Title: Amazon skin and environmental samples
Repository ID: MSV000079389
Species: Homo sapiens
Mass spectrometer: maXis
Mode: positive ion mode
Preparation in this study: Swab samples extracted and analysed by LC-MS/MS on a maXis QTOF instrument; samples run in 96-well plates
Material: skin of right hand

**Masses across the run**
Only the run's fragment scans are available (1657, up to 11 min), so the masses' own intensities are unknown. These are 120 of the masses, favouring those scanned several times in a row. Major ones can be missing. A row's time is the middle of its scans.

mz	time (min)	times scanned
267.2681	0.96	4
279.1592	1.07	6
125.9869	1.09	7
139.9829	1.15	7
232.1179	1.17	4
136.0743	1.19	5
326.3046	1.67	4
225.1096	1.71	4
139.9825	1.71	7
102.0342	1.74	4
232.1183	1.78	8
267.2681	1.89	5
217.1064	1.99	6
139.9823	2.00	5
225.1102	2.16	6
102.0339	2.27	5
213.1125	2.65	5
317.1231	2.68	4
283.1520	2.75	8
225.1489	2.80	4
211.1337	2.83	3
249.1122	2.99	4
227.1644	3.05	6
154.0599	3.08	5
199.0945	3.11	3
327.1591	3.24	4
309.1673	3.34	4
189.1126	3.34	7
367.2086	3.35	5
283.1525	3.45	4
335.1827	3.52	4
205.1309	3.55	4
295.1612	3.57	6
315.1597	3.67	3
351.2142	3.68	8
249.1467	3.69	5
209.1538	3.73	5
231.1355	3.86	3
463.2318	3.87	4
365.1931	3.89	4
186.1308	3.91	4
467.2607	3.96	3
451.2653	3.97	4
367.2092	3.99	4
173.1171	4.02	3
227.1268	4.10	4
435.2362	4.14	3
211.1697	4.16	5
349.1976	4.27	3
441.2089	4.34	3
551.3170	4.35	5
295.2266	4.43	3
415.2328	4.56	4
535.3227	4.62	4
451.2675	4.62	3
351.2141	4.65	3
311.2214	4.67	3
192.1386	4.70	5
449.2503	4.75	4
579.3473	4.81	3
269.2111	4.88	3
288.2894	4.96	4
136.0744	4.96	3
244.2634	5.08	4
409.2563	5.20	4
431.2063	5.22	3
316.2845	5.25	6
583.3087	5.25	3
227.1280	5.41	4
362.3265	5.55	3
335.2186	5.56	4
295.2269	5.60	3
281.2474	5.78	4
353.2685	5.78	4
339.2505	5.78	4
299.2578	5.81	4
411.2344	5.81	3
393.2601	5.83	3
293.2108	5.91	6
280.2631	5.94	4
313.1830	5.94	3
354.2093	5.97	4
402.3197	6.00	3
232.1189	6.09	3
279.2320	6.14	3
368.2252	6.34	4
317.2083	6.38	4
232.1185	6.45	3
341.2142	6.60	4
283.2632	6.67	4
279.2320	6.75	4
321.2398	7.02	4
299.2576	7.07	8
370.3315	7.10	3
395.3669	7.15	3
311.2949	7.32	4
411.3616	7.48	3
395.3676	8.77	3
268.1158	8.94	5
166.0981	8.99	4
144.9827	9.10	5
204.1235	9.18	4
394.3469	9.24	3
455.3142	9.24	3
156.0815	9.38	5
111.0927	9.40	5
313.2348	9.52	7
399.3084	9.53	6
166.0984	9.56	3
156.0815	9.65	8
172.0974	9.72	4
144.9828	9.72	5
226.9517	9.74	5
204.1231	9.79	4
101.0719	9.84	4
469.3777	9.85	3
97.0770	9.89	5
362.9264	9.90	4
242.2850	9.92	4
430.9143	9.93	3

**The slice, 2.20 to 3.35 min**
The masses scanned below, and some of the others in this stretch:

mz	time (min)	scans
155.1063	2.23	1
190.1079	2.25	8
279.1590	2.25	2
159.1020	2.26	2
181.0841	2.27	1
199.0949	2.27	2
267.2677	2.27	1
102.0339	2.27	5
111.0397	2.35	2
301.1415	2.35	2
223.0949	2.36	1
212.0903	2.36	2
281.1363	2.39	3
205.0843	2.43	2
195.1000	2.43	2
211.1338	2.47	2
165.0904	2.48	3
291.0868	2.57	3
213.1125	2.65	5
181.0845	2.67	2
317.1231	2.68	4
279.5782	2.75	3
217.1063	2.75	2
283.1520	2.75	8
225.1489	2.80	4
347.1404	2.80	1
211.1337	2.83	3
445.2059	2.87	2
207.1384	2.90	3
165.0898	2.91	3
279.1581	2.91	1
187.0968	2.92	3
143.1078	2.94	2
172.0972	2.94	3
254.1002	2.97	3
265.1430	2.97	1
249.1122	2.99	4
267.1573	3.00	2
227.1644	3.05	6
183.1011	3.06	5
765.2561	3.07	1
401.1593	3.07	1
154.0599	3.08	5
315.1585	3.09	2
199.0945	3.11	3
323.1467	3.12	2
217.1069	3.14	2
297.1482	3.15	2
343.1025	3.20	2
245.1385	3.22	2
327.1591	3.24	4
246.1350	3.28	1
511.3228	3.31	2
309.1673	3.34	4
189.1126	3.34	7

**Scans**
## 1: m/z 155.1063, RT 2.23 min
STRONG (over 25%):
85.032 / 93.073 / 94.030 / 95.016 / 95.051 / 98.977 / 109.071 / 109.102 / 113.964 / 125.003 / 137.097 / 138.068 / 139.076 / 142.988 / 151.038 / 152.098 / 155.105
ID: The ion is C9H15O2+.

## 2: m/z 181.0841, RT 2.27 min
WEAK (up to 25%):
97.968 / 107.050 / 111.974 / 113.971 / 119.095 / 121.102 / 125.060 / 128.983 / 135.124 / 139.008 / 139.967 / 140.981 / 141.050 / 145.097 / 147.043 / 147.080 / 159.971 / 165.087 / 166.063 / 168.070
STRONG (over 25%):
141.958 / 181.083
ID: The ion is C8H14NaO3+. Another ion of the same compound would help confirm this. Much of the strong signal is not assigned to this ion.

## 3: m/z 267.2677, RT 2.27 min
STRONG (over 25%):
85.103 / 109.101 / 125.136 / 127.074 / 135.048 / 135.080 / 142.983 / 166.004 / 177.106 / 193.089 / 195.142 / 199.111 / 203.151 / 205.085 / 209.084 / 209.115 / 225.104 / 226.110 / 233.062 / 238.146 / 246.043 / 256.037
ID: Tentative composition C18H35O+. This scan alone may not settle the call. Much of the strong signal is not assigned to this ion.

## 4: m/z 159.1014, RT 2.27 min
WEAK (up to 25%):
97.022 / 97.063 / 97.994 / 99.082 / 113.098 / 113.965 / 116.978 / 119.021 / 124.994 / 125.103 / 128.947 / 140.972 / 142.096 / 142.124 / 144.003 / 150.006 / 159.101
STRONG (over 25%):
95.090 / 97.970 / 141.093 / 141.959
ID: C8H15O3+; most likely C8H14O3 as [M+H]+. No structure assigned. Much of the strong signal is not assigned to this ion.

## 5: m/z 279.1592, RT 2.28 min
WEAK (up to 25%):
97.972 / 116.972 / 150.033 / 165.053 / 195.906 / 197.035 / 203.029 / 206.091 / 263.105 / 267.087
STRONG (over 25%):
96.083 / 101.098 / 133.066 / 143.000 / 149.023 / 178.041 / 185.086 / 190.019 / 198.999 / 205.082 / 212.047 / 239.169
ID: C16H23O4+; most likely C16H22O4 as [M+H]+. No structure assigned. Much of the strong signal is not assigned to this ion.

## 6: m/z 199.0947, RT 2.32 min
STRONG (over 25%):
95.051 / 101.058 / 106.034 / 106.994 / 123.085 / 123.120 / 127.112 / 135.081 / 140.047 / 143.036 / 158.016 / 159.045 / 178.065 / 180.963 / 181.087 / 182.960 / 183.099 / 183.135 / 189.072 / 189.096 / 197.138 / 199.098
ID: No annotation.

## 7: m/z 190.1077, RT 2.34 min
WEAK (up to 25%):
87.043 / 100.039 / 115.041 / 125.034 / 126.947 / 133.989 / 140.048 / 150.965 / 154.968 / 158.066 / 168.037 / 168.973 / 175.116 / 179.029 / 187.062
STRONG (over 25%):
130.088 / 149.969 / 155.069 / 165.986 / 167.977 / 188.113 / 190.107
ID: The ion is C8H16NO4+. Much of the strong signal is not assigned to this ion.

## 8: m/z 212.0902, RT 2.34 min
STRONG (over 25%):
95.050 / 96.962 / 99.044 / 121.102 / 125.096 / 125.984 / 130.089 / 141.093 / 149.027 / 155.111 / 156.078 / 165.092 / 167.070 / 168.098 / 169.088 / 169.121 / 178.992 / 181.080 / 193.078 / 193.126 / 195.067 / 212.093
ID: No confident match or formula.

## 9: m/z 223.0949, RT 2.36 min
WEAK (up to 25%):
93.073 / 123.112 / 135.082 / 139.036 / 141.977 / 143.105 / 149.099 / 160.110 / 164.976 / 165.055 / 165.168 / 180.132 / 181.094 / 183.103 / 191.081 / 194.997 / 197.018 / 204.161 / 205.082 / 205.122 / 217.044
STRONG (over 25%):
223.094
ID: Tentative composition C10H16NaO4+. This scan alone may not settle the call.

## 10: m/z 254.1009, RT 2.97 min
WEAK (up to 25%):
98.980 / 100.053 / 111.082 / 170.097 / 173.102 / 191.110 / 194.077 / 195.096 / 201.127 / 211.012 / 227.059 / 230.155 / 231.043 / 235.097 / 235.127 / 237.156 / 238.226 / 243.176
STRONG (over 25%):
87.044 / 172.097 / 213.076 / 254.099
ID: C10H17NNaO5+; most likely C10H17NO5 as [M+Na]+. No structure assigned. Another ion of the same compound would help confirm this. Confidence 0.72.
Peaks:
  m/z 87.044 C4H7O2+ loss of C6H10NNaO3
  m/z 172.097 C8H14NO3+ loss of C2H3NaO2
  m/z 213.076 C10H13O5+
  m/z 254.099 C10H17NNaO5+ precursor

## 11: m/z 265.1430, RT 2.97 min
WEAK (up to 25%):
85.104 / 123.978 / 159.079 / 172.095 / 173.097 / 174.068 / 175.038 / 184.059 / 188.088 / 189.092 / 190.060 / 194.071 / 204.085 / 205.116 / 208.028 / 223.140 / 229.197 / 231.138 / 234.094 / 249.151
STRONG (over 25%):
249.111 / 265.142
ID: Tentative composition C15H21O4+.

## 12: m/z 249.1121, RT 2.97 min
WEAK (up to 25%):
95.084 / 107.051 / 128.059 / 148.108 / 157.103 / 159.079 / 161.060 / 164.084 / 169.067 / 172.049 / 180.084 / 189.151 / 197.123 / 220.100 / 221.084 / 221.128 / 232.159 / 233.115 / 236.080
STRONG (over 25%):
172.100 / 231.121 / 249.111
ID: Tentative composition C14H17O4+. Much of the strong signal is not assigned to this ion.

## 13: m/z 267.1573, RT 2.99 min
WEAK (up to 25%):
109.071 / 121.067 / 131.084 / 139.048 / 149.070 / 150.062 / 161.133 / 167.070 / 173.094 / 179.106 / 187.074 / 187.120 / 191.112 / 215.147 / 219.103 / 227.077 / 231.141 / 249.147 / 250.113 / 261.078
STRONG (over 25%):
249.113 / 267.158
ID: The ion is C13H24NaO4+. This scan alone may not settle the call.

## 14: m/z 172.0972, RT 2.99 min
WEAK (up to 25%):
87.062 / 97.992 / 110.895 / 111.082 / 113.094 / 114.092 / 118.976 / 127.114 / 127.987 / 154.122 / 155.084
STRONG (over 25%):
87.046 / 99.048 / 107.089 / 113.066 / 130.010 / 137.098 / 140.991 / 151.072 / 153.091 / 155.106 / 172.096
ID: The ion is C8H14NO3+. This scan alone may not settle the call. Much of the strong signal is not assigned to this ion.

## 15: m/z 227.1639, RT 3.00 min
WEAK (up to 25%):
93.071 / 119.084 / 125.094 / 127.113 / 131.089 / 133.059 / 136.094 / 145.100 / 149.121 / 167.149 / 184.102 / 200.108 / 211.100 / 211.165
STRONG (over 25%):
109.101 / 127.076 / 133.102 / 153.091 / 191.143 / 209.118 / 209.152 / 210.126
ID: The ion is C13H23O3+. Much of the strong signal is not assigned to this ion.

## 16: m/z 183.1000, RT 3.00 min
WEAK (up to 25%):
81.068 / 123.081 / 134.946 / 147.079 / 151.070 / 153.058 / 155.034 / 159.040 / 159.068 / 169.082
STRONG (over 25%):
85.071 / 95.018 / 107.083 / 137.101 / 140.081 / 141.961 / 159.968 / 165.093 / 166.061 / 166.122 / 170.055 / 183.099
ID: Tentative composition C6H11N6O+. This scan alone may not settle the call. Much of the strong signal is not assigned to this ion.

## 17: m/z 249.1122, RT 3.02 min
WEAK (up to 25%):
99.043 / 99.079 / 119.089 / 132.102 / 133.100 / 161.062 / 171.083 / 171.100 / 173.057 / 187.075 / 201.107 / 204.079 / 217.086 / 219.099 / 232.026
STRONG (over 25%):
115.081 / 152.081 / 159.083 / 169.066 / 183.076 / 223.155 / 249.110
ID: Tentative composition C14H17O4+. Much of the strong signal is not assigned to this ion.

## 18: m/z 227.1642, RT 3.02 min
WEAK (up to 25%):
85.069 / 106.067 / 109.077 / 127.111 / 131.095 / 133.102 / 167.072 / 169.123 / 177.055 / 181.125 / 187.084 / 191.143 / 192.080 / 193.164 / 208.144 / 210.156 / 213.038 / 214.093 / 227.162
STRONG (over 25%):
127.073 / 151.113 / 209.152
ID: The ion is C13H23O3+. Much of the strong signal is not assigned to this ion.

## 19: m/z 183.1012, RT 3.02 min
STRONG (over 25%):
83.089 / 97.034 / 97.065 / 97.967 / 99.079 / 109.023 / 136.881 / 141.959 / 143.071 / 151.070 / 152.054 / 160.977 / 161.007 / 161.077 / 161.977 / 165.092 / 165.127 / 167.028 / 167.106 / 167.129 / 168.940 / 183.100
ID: Fragments with one fitting formula: 143.071 C7H11O3+, 97.065 C6H9O+.

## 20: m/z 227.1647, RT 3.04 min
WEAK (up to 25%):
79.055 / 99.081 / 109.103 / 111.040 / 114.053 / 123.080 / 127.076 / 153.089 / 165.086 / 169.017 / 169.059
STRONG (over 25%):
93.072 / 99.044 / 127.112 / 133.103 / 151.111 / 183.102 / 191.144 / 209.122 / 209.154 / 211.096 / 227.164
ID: The ion is C13H23O3+. Much of the strong signal is not assigned to this ion.

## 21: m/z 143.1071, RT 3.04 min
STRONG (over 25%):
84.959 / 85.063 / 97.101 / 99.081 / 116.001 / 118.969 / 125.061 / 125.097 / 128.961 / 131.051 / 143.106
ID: C8H15O2+; most likely C8H14O2 as [M+H]+. No structure assigned.

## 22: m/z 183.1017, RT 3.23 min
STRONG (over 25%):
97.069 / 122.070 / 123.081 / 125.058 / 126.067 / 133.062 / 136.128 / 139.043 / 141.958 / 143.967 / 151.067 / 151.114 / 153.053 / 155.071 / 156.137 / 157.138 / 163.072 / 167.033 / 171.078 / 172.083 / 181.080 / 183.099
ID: Mass differences fit C2H4O2 to 123.081. Fragments with one fitting formula: 155.071 C8H11O3+, 123.081 C8H11O+.

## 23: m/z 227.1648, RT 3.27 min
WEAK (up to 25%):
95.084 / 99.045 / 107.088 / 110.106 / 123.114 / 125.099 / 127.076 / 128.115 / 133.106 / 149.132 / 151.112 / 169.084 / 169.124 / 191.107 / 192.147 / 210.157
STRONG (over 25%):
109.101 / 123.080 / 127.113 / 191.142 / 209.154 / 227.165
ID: C13H23O3+; most likely C13H22O3 as [M+H]+. No structure assigned. This scan alone may not settle the call. Confidence 0.92.
Peaks:
  m/z 109.101 C8H13+ loss of C5H10O3
  m/z 123.080 C8H11O+ loss of C5H12O2
  m/z 127.076 C7H11O2+ loss of C6H12O
  m/z 149.132 C11H17+ loss of C2H6O3
  m/z 151.112 C10H15O+ loss of C3H8O2
  m/z 191.142 C13H19O+ loss of 2 H2O
  m/z 209.154 C13H21O2+ loss of H2O
  m/z 227.165 C13H23O3+ precursor

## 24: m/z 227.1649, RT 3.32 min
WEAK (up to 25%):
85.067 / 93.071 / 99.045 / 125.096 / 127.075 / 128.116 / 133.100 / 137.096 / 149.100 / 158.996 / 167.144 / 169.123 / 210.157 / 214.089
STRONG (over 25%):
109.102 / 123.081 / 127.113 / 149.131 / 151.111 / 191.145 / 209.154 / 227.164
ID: C13H23O3+; most likely C13H22O3 as [M+H]+. No structure assigned. Confidence 0.91.
Peaks:
  m/z 99.045 C5H7O2+ loss of C8H16O
  m/z 109.102 C8H13+ loss of C5H10O3
  m/z 123.081 C8H11O+ loss of C5H12O2
  m/z 125.096 C8H13O+ loss of C5H10O2
  m/z 127.075 C7H11O2+ loss of C6H12O
  m/z 127.113 C8H15O+ loss of C5H8O2
  m/z 137.096 C9H13O+ loss of C4H10O2
  m/z 151.111 C10H15O+ loss of C3H8O2
  m/z 169.123 C10H17O2+ loss of C3H6O
  m/z 209.154 C13H21O2+ loss of H2O
  m/z 227.164 C13H23O3+ precursor

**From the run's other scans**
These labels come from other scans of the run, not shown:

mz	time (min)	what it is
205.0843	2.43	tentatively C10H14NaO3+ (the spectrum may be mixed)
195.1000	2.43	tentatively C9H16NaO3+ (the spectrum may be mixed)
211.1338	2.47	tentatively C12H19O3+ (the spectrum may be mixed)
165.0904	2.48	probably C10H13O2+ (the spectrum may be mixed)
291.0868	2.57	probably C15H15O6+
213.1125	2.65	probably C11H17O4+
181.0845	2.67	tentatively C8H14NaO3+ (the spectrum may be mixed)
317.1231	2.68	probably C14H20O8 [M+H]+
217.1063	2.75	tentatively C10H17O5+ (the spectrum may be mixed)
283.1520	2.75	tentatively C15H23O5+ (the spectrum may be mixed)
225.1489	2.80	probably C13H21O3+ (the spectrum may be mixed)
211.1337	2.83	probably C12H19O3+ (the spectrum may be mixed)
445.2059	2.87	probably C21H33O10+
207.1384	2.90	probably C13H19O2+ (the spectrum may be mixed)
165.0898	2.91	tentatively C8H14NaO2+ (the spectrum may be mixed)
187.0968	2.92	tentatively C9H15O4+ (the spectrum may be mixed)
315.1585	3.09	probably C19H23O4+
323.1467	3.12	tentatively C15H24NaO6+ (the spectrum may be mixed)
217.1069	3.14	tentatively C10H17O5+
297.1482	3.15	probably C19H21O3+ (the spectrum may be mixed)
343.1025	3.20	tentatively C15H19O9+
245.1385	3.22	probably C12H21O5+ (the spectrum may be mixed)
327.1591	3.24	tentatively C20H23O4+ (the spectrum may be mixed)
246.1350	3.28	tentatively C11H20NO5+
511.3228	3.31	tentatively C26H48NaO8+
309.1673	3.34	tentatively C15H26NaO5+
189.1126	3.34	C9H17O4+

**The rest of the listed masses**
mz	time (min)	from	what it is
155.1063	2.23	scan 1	probably C9H15O2+
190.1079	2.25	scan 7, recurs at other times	probably C8H16NO4+ (the spectrum may be mixed) (perhaps background, or a peak's tail)
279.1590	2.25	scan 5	probably C16H22O4 [M+H]+ (the spectrum may be mixed)
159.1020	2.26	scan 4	probably C8H14O3 [M+H]+ (the spectrum may be mixed)
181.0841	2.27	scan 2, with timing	probably [M+Na]+ of the molecule that gives 159.1020 (C8H14O3)
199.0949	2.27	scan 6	no label
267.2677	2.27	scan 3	tentatively C18H35O+ (the spectrum may be mixed)
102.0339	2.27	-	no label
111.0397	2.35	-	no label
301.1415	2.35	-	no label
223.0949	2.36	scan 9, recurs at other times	tentatively C10H16NaO4+ (perhaps background, or a peak's tail)
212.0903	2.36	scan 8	no label
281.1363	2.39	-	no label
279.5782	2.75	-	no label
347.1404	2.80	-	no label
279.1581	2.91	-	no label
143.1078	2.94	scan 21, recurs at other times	probably C8H14O2 [M+H]+ (perhaps background, or a peak's tail)
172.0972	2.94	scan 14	probably C8H14NO3+ (the spectrum may be mixed)
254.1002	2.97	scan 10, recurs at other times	probably C10H17NO5 [M+Na]+ (perhaps background, or a peak's tail)
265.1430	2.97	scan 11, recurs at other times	tentatively C15H21O4+ (perhaps background, or a peak's tail)
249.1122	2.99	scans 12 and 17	tentatively C14H17O4+ (the spectrum may be mixed)
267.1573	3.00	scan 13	probably C13H24NaO4+
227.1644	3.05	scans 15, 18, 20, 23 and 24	probably C13H22O3 [M+H]+
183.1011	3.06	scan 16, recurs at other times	tentatively C6H11N6O+ (the spectrum may be mixed) (perhaps background, or a peak's tail)
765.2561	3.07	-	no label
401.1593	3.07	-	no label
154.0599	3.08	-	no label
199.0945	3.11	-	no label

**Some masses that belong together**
- At 2.26 min, 2 masses probably come from one molecule, C8H14O3: 159.1020 [M+H]+ and 181.0841 [M+Na]+.